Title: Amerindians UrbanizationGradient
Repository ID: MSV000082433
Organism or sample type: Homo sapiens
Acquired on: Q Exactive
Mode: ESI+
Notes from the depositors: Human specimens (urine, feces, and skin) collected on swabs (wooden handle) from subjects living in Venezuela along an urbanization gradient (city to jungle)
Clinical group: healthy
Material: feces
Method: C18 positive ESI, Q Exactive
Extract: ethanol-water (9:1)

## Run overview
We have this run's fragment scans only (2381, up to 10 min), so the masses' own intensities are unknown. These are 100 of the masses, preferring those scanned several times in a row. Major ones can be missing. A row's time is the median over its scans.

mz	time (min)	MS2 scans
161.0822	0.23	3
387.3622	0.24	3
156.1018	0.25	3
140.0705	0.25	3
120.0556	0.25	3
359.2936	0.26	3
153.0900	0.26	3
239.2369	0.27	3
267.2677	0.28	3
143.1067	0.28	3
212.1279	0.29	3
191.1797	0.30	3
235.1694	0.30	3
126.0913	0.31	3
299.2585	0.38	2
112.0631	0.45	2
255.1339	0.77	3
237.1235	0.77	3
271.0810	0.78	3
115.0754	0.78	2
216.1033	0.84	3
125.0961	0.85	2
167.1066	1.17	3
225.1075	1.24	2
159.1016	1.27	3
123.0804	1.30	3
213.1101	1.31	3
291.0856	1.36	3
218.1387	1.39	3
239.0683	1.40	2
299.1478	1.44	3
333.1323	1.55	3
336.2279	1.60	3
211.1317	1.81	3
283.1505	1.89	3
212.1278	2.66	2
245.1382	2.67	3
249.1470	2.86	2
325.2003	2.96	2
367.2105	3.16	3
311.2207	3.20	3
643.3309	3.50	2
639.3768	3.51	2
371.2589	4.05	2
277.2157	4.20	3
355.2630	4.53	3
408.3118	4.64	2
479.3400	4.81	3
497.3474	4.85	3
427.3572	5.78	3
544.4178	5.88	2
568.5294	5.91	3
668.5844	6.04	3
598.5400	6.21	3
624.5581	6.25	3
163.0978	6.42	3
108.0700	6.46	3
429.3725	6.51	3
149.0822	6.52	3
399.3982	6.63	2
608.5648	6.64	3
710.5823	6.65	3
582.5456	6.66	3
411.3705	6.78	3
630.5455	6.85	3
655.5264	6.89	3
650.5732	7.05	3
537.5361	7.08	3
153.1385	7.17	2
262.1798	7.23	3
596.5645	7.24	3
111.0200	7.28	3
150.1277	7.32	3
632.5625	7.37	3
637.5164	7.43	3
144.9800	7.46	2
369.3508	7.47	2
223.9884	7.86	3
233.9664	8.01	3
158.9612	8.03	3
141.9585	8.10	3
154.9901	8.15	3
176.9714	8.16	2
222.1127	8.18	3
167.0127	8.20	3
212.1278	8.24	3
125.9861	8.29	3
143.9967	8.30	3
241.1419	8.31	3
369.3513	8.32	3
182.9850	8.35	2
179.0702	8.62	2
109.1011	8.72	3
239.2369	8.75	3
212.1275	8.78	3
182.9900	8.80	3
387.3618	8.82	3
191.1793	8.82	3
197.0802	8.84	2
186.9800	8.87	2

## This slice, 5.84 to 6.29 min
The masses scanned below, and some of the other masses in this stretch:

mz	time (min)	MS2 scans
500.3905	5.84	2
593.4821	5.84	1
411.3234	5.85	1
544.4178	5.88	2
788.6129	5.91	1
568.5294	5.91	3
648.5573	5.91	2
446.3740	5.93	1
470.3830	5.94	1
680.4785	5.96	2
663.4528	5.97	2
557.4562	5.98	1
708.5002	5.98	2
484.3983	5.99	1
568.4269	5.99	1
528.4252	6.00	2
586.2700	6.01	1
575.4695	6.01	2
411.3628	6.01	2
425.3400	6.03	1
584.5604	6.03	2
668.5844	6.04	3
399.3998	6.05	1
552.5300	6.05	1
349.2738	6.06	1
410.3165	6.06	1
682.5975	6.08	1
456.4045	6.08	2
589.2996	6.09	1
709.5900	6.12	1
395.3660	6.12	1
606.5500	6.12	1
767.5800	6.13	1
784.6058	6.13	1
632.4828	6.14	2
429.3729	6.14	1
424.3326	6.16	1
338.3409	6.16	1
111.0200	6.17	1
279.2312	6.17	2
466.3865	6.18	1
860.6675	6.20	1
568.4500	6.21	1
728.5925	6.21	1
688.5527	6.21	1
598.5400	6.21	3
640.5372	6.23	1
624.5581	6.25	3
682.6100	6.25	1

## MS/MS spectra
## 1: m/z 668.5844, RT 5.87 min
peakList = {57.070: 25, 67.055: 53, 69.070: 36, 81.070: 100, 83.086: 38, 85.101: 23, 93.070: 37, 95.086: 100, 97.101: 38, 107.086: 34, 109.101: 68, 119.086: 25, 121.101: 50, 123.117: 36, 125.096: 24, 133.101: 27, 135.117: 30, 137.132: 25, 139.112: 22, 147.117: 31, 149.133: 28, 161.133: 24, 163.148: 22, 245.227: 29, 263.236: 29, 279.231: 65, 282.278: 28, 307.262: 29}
Tentative formulas, best first: C40H78NO6+, score 0.53. If right, neutral C40H74O6, [M+NH4]+. Assuming C40H78NO6+: assigned ions: 307.262 C20H35O2+, 282.278 C18H36NO+, 279.231 C18H31O2+, 263.236 C18H31O+, 245.227 C18H29+, 163.148 C12H19+, 161.133 C12H17+, 149.133 C11H17+, 147.117 C11H15+, 139.112 C9H15O+, 137.132 C10H17+, 125.096 C8H13O+, 123.117 C9H15+, 119.086 C9H11+, 109.101 C8H13+, 107.086 C8H11+, 97.101 C7H13+, 95.086 C7H11+, 93.070 C7H9+, 85.101 C6H13+, 83.086 C6H11+, 81.070 C6H9+, 69.070 C5H9+, 67.055 C5H7+, 57.070 C4H9+.

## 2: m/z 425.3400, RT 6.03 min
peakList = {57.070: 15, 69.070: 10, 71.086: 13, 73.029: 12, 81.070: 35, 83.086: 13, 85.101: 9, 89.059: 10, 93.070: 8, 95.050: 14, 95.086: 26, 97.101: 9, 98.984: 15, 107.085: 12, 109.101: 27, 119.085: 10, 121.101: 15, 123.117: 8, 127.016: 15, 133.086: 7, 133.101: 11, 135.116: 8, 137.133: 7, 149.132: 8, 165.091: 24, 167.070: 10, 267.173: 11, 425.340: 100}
Best ion formula, uncertain: C29H45O2+.
Annotated peaks: m/z 57.070 C4H9+; m/z 69.070 C5H9+; m/z 71.086 C5H11+; m/z 73.029 C3H5O2+; m/z 81.070 C6H9+; m/z 83.086 C6H11+; m/z 85.101 C6H13+; m/z 93.070 C7H9+; m/z 95.050 C6H7O+; m/z 95.086 C7H11+; m/z 97.101 C7H13+; m/z 107.085 C8H11+; m/z 109.101 C8H13+; m/z 119.085 C9H11+; m/z 123.117 C9H15+; m/z 137.133 C10H17+; m/z 149.132 C11H17+; m/z 165.091 C10H13O2+; m/z 425.340 C29H45O2+ precursor

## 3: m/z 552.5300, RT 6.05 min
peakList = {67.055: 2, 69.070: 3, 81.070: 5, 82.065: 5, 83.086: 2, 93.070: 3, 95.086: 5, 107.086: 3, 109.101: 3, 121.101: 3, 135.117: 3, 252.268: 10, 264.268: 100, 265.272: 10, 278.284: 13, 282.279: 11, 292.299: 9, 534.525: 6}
Likely formula C35H69NO3 ([M+H]+, ion C35H70NO3+). Likely class: Sphingolipids.
Annotated peaks: m/z 81.070 C6H9+; m/z 82.065 C5H8N+; m/z 95.086 C7H11+; m/z 252.268 C17H34N+; m/z 264.268 C18H34N+; m/z 278.284 C19H36N+; m/z 282.279 C18H36NO+; m/z 292.299 C20H38N+; m/z 534.525 C35H68NO2+ loss of H2O

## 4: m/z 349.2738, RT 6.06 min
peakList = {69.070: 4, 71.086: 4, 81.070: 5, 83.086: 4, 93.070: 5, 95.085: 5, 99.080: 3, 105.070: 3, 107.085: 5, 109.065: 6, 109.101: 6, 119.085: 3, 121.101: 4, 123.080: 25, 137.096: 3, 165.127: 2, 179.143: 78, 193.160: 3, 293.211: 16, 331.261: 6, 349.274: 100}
Tentatively 12,15-Epoxy-13,14-dimethyleicosa-10,12,14-trienoic acid, CCCCCc1oc(C=CCCCCCCCCC(=O)O)c(C)c1C or a related isomer (C22H36O3, [M+H]+). Likely class: Fatty Acyls.
Annotated peaks: m/z 69.070 C5H9+; m/z 71.086 C5H11+; m/z 81.070 C6H9+; m/z 83.086 C6H11+; m/z 93.070 C7H9+; m/z 95.085 C7H11+; m/z 105.070 C8H9+; m/z 107.085 C8H11+; m/z 109.065 C7H9O+; m/z 109.101 C8H13+; m/z 123.080 C8H11O+; m/z 179.143 C12H19O+ loss of C10H18O2; m/z 293.211 C18H29O3+ loss of C4H8; m/z 331.261 C22H35O2+ loss of H2O; m/z 349.274 C22H37O3+ precursor

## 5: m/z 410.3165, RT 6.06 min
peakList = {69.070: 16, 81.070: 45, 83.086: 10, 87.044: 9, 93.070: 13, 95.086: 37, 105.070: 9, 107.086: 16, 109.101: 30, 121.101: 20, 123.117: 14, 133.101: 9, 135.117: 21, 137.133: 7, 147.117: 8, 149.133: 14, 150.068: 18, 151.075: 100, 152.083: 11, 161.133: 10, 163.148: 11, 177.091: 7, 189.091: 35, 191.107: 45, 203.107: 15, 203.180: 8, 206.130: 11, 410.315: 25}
Precursor ion composition C28H42O2+; no structure assigned.
Annotated peaks: m/z 69.070 C5H9+; m/z 81.070 C6H9+; m/z 83.086 C6H11+; m/z 87.044 C4H7O2+; m/z 93.070 C7H9+; m/z 95.086 C7H11+; m/z 105.070 C8H9+; m/z 107.086 C8H11+; m/z 109.101 C8H13+; m/z 123.117 C9H15+; m/z 137.133 C10H17+; m/z 147.117 C11H15+; m/z 149.133 C11H17+; m/z 150.068 C9H10O2+•; m/z 151.075 C9H11O2+; m/z 152.083 C9H12O2+•; m/z 161.133 C12H17+; m/z 163.148 C12H19+; m/z 177.091 C11H13O2+; m/z 189.091 C12H13O2+; m/z 191.107 C12H15O2+; m/z 203.107 C13H15O2+; m/z 203.180 C15H23+; m/z 206.130 C13H18O2+•; m/z 410.315 C28H42O2+ precursor

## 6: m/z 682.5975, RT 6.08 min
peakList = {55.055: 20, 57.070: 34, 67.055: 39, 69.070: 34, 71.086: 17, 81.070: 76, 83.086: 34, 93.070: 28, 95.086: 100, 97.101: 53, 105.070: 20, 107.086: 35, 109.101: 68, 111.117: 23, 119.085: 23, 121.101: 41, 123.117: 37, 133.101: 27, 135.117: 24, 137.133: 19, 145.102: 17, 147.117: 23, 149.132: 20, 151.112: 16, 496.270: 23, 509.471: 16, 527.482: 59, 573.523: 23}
Likely formula C41H76O6 ([M+NH4]+, ion C41H80NO6+).
Annotated peaks: m/z 55.055 C4H7+; m/z 57.070 C4H9+; m/z 67.055 C5H7+; m/z 69.070 C5H9+; m/z 71.086 C5H11+; m/z 81.070 C6H9+; m/z 83.086 C6H11+; m/z 93.070 C7H9+; m/z 95.086 C7H11+; m/z 97.101 C7H13+; m/z 105.070 C8H9+; m/z 107.086 C8H11+; m/z 109.101 C8H13+; m/z 111.117 C8H15+; m/z 119.085 C9H11+; m/z 123.117 C9H15+; m/z 137.133 C10H17+; m/z 145.102 C11H13+; m/z 147.117 C11H15+; m/z 149.132 C11H17+; m/z 151.112 C10H15O+; m/z 573.523 C38H69O3+

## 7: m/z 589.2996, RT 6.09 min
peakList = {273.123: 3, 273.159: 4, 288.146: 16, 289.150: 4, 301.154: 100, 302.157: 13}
Likely formula C33H40N4O6 ([M+H]+, ion C33H41N4O6+). Likely class: Tetrapyrroles and derivatives.
Possible structures for C33H40N4O6 [M+H]+ (probability): CCC1=C(C)C(=Cc2[nH]c(Cc3[nH]c(C=C4NC(=O)C(CC)=C4C)c(C)c3CCC(=O)O)c(CCC(=O)O)c2C)NC1=O 0.25; CCC1=C(C)C(=Cc2[nH]c(Cc3[nH]c(C=C4NC(=O)C(C)=C4CC)c(C)c3CCC(=O)O)c(CCC(=O)O)c2C)NC1=O 0.20; CCC1=C(C)C(=O)N=C1Cc1[nH]c(Cc2[nH]c(CC3=NC(=O)C(C)=C3CC)c(C)c2CCC(=O)O)c(CCC(=O)O)c1C 0.06; CCC1=C(C)C(=O)NC1=Cc1[nH]c(Cc2[nH]c(CC3=NC(=O)C(C)=C3CC)c(CCC(=O)O)c2C)c(C)c1CCC(=O)O 0.04; something else 0.45
Annotated peaks: m/z 288.146 C16H20N2O3+•; m/z 301.154 C17H21N2O3+

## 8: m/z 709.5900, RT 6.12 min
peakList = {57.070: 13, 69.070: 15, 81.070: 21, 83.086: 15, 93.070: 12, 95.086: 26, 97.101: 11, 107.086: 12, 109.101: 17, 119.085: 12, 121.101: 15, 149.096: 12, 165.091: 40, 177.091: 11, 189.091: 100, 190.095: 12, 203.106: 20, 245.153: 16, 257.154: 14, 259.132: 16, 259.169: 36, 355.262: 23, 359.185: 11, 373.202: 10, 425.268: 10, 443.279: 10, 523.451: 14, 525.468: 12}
Small ions: 119.085 C9H11+, 109.101 C8H13+, 107.086 C8H11+, 97.101 C7H13+, 95.086 C7H11+, 93.070 C7H9+, 83.086 C6H11+, 81.070 C6H9+, 69.070 C5H9+, 57.070 C4H9+. Tentative formulas, best first: C50H77O2+, score 0.27.

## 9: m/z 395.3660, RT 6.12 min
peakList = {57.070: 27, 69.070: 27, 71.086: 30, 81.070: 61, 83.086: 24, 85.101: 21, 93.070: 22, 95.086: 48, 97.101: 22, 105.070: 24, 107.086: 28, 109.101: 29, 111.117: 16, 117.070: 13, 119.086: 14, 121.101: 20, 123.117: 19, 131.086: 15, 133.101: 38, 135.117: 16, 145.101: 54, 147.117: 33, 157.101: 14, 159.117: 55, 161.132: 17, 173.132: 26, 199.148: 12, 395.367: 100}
Likely formula C29H50O2 ([M+H-2H2O]+, ion C29H47+). Likely class: Steroids and steroid derivatives.
Annotated peaks: m/z 57.070 C4H9+; m/z 69.070 C5H9+; m/z 71.086 C5H11+; m/z 81.070 C6H9+; m/z 83.086 C6H11+; m/z 85.101 C6H13+; m/z 93.070 C7H9+; m/z 95.086 C7H11+; m/z 97.101 C7H13+; m/z 105.070 C8H9+; m/z 107.086 C8H11+; m/z 109.101 C8H13+; m/z 111.117 C8H15+; m/z 117.070 C9H9+; m/z 119.086 C9H11+; m/z 123.117 C9H15+; m/z 131.086 C10H11+; m/z 145.101 C11H13+; m/z 147.117 C11H15+; m/z 157.101 C12H13+; m/z 159.117 C12H15+; m/z 161.132 C12H17+; m/z 173.132 C13H17+; m/z 199.148 C15H19+ loss of C14H28; m/z 395.367 C29H47+ precursor

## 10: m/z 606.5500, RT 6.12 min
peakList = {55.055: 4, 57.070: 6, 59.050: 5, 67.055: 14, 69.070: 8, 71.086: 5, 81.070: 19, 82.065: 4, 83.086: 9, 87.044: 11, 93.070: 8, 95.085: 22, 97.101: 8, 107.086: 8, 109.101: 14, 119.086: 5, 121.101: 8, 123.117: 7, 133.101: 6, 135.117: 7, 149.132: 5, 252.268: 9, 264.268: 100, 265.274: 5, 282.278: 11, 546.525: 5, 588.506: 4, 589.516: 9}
Probably Cer 38:3;O3, C38H71NO4, as [M+H]+.
Annotated peaks: m/z 55.055 C4H7+; m/z 57.070 C4H9+; m/z 59.050 C3H7O+; m/z 67.055 C5H7+; m/z 69.070 C5H9+; m/z 71.086 C5H11+; m/z 81.070 C6H9+; m/z 82.065 C5H8N+; m/z 83.086 C6H11+; m/z 87.044 C4H7O2+; m/z 93.070 C7H9+; m/z 95.085 C7H11+; m/z 97.101 C7H13+; m/z 107.086 C8H11+; m/z 109.101 C8H13+; m/z 119.086 C9H11+; m/z 123.117 C9H15+; m/z 149.132 C11H17+; m/z 252.268 C17H34N+; m/z 264.268 C18H34N+; m/z 282.278 C18H36NO+; m/z 546.525 C36H68NO2+ loss of C2H4O2; m/z 589.516 C38H69O4+ loss of NH3

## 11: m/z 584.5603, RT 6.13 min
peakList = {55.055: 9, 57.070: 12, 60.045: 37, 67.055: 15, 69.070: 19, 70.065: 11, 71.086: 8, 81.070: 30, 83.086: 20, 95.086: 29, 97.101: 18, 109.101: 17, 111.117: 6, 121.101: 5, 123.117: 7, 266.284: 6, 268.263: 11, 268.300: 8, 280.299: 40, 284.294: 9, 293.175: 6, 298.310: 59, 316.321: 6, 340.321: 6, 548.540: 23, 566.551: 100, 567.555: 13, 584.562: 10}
Likely formula C36H73NO4 ([M+H]+, ion C36H74NO4+). Likely class: Sphingolipids.
Annotated peaks: m/z 55.055 C4H7+; m/z 57.070 C4H9+; m/z 60.045 C2H6NO+; m/z 67.055 C5H7+; m/z 69.070 C5H9+; m/z 70.065 C4H8N+; m/z 71.086 C5H11+; m/z 81.070 C6H9+; m/z 83.086 C6H11+; m/z 95.086 C7H11+; m/z 97.101 C7H13+; m/z 109.101 C8H13+; m/z 111.117 C8H15+; m/z 123.117 C9H15+; m/z 266.284 C18H36N+; m/z 268.263 C17H34NO+; m/z 268.300 C18H38N+; m/z 280.299 C19H38N+; m/z 284.294 C18H38NO+; m/z 298.310 C19H40NO+; m/z 316.321 C19H42NO2+; m/z 340.321 C21H42NO2+; m/z 548.540 C36H70NO2+ loss of 2 H2O; m/z 566.551 C36H72NO3+ loss of H2O; m/z 584.562 C36H74NO4+ precursor

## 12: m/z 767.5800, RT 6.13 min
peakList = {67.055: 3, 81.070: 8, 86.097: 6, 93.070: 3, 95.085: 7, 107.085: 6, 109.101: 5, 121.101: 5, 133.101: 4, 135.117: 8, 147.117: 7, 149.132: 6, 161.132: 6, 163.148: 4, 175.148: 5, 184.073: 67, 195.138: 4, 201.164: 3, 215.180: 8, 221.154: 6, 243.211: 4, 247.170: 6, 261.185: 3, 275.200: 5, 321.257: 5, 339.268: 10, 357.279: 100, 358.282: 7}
Small ions: 161.132 C12H17+, 149.132 C11H17+, 147.117 C11H15+, 109.101 C8H13+, 107.085 C8H11+, 95.085 C7H11+, 86.097 C5H12N+, 81.070 C6H9+. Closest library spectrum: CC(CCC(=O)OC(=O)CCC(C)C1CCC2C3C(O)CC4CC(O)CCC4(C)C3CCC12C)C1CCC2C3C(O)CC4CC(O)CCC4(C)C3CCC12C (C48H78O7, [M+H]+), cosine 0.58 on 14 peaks; too weak to name it.

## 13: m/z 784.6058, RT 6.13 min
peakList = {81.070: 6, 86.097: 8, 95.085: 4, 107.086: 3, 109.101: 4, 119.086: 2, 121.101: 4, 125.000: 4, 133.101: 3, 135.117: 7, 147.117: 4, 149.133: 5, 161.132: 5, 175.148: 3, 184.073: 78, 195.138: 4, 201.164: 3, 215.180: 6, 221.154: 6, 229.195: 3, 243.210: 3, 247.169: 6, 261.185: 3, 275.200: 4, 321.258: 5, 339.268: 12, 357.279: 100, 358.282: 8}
Small ions: 86.097 C5H12N+, 81.070 C6H9+.

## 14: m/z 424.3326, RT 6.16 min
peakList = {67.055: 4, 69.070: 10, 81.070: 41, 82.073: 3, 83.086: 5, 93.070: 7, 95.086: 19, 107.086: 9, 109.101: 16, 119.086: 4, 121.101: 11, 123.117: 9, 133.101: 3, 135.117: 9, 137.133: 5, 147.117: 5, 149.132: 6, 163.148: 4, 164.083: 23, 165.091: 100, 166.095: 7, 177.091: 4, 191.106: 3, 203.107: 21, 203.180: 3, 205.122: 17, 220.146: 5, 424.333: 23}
Level 4: C29H44O2+.
Annotated peaks: m/z 69.070 C5H9+; m/z 81.070 C6H9+; m/z 83.086 C6H11+; m/z 93.070 C7H9+; m/z 95.086 C7H11+; m/z 107.086 C8H11+; m/z 109.101 C8H13+; m/z 119.086 C9H11+; m/z 123.117 C9H15+; m/z 137.133 C10H17+; m/z 147.117 C11H15+; m/z 149.132 C11H17+; m/z 164.083 C10H12O2+•; m/z 165.091 C10H13O2+; m/z 203.107 C13H15O2+; m/z 205.122 C13H17O2+; m/z 424.333 C29H44O2+ precursor

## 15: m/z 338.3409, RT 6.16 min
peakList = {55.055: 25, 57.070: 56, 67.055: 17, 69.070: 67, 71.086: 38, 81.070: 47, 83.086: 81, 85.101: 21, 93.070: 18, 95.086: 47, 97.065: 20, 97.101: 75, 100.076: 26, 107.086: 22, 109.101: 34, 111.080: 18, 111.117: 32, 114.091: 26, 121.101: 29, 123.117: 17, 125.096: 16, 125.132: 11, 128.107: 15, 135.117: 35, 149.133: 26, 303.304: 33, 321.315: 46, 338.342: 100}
Likely formula C22H43NO ([M+H]+, ion C22H44NO+). Likely class: Fatty Acyls.
Annotated peaks: m/z 55.055 C4H7+; m/z 57.070 C4H9+; m/z 67.055 C5H7+; m/z 69.070 C5H9+; m/z 71.086 C5H11+; m/z 81.070 C6H9+; m/z 83.086 C6H11+; m/z 85.101 C6H13+; m/z 93.070 C7H9+; m/z 95.086 C7H11+; m/z 97.065 C6H9O+; m/z 97.101 C7H13+; m/z 100.076 C5H10NO+; m/z 107.086 C8H11+; m/z 109.101 C8H13+; m/z 111.080 C7H11O+; m/z 111.117 C8H15+; m/z 114.091 C6H12NO+; m/z 123.117 C9H15+; m/z 125.096 C8H13O+; m/z 125.132 C9H17+; m/z 128.107 C7H14NO+; m/z 149.133 C11H17+; m/z 303.304 C22H39+ loss of H2O + NH3; m/z 321.315 C22H41O+ loss of NH3; m/z 338.342 C22H44NO+ precursor

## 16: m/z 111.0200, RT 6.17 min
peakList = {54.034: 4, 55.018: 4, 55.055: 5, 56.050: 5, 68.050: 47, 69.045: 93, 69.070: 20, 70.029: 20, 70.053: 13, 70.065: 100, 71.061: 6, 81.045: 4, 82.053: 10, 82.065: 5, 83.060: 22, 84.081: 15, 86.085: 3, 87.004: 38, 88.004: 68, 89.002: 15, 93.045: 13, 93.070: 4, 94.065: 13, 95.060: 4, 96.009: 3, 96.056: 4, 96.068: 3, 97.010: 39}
No confident match or formula.

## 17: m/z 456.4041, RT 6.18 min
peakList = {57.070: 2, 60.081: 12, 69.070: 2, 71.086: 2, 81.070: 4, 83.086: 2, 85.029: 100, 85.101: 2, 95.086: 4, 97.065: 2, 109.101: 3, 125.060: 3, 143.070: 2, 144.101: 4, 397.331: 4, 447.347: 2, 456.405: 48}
CAR 20:0, C27H53NO4, [M+H]+; acylcarnitine by its class-specific fragments.
Annotated peaks: m/z 60.081 C3H10N+; m/z 85.029 C4H5O2+; m/z 95.086 C7H11+; m/z 397.331 C24H45O4+ loss of C3H9N; m/z 456.405 C27H54NO4+ precursor

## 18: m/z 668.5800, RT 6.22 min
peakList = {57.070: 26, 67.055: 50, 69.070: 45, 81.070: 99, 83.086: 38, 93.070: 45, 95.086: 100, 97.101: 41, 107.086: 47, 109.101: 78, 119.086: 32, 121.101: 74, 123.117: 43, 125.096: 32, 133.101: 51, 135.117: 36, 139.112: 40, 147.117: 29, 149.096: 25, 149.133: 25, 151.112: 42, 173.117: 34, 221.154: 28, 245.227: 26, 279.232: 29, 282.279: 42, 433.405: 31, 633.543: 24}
Neutral losses: H2O + NH3 to 633.543. Tentative formulas, best first: C40H78NO6+, score 0.56. If right, neutral C40H74O6, [M+NH4]+. Assuming C40H78NO6+: peaks explained: 633.543 C40H73O5+, 433.405 C29H53O2+, 282.279 C18H36NO+, 279.232 C18H31O2+, 245.227 C18H29+, 221.154 C14H21O2+, 173.117 C9H17O3+, 151.112 C10H15O+, 149.133 C11H17+, 149.096 C10H13O+, 147.117 C11H15+, 139.112 C9H15O+, 125.096 C8H13O+, 123.117 C9H15+, 119.086 C9H11+, 109.101 C8H13+, 107.086 C8H11+, 97.101 C7H13+, 95.086 C7H11+, 93.070 C7H9+, 83.086 C6H11+, 81.070 C6H9+, 69.070 C5H9+, 67.055 C5H7+, 57.070 C4H9+.

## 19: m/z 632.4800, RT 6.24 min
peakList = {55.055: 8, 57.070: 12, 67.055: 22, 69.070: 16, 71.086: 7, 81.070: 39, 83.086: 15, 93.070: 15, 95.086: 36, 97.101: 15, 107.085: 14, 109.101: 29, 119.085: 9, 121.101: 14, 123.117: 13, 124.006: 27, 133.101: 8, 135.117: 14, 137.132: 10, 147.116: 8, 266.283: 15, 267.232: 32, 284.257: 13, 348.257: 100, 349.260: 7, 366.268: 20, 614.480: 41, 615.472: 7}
Small ions: 147.116 C11H15+, 137.132 C10H17+, 123.117 C9H15+, 119.085 C9H11+, 109.101 C8H13+, 107.085 C8H11+, 97.101 C7H13+, 95.086 C7H11+, 93.070 C7H9+, 83.086 C6H11+, 81.070 C6H9+, 71.086 C5H11+, 69.070 C5H9+, 67.055 C5H7+, 57.070 C4H9+, 55.055 C4H7+.

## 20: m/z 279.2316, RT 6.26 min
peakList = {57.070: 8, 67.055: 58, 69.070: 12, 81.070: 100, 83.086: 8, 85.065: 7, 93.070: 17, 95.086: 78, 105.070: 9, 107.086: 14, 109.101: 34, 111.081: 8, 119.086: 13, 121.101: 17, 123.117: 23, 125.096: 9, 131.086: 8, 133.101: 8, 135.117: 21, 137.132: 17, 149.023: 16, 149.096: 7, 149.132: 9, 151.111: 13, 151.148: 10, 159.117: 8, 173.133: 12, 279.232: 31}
Composition C18H31O2+; not identified further. Likely class: Fatty Acyls.
Annotated peaks: m/z 57.070 C4H9+; m/z 67.055 C5H7+; m/z 69.070 C5H9+; m/z 81.070 C6H9+ loss of C12H22O2; m/z 83.086 C6H11+ loss of C12H20O2; m/z 85.065 C5H9O+ loss of C13H22O; m/z 93.070 C7H9+ loss of C11H22O2; m/z 95.086 C7H11+ loss of C11H20O2; m/z 105.070 C8H9+ loss of C10H22O2; m/z 107.086 C8H11+ loss of C10H20O2; m/z 109.101 C8H13+ loss of C10H18O2; m/z 111.081 C7H11O+ loss of C11H20O; m/z 119.086 C9H11+ loss of C9H20O2; m/z 123.117 C9H15+ loss of C9H16O2; m/z 125.096 C8H13O+ loss of C10H18O; m/z 131.086 C10H11+; m/z 137.132 C10H17+ loss of C8H14O2; m/z 149.096 C10H13O+ loss of C8H18O; m/z 149.132 C11H17+ loss of C7H14O2; m/z 151.111 C10H15O+ loss of C8H16O; m/z 151.148 C11H19+ loss of C7H12O2; m/z 279.232 C18H31O2+ precursor

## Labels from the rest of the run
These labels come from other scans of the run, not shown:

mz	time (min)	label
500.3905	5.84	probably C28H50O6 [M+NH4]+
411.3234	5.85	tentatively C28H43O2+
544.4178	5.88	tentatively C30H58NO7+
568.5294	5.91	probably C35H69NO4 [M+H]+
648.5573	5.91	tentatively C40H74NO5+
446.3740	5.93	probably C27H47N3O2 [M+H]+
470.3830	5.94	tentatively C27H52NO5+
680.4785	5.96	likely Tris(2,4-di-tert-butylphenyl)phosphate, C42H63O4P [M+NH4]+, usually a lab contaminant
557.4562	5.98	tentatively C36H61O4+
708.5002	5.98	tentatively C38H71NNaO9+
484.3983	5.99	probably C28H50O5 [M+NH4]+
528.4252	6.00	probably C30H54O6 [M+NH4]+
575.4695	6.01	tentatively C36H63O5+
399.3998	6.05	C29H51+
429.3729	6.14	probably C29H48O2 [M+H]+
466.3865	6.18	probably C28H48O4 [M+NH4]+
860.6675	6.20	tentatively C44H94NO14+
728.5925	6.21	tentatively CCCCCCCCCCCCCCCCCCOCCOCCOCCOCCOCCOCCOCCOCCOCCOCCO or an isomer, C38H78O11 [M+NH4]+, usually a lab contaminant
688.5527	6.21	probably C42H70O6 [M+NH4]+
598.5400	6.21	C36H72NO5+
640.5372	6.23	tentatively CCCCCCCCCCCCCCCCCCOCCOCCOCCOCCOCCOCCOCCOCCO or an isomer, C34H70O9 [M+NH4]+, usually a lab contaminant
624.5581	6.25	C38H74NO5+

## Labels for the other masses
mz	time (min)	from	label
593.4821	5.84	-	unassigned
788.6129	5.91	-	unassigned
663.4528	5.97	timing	probably [M+H]+ of the molecule that gives 680.4785 (likely Tris(2,4-di-tert-butylphenyl)phosphate), usually a lab contaminant
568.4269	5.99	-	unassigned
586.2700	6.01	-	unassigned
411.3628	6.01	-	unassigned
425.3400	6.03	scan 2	tentatively C29H45O2+
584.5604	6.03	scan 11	probably C36H73NO4 [M+H]+
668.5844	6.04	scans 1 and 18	unassigned
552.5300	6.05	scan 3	probably C35H69NO3 [M+H]+
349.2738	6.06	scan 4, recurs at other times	tentatively 12,15-Epoxy-13,14-dimethyleicosa-10,12,14-trienoic acid or an isomer, C22H36O3 [M+H]+ (perhaps background, or a peak's tail)
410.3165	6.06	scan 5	C28H42O2+
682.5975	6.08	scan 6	probably C41H76O6 [M+NH4]+
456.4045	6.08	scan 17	CAR 20:0, C27H53NO4 [M+H]+
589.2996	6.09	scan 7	probably C33H40N4O6 [M+H]+
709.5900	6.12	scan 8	unassigned
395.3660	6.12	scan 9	probably C29H50O2 [M+H-2H2O]+
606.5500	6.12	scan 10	likely Cer 38:3;O3, C38H71NO4 [M+H]+
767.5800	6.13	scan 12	unassigned
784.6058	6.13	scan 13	unassigned
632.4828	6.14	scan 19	unassigned
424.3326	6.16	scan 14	C29H44O2+
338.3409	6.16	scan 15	probably C22H43NO [M+H]+
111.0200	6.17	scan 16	unassigned
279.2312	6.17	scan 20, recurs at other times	C18H31O2+ (perhaps background, or a peak's tail)
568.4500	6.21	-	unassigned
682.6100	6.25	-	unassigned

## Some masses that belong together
- At 5.96 min, 2 masses probably come from one molecule, likely Tris(2,4-di-tert-butylphenyl)phosphate (C42H63O4P), usually a lab contaminant: 680.4785 [M+NH4]+ and 663.4528 [M+H]+.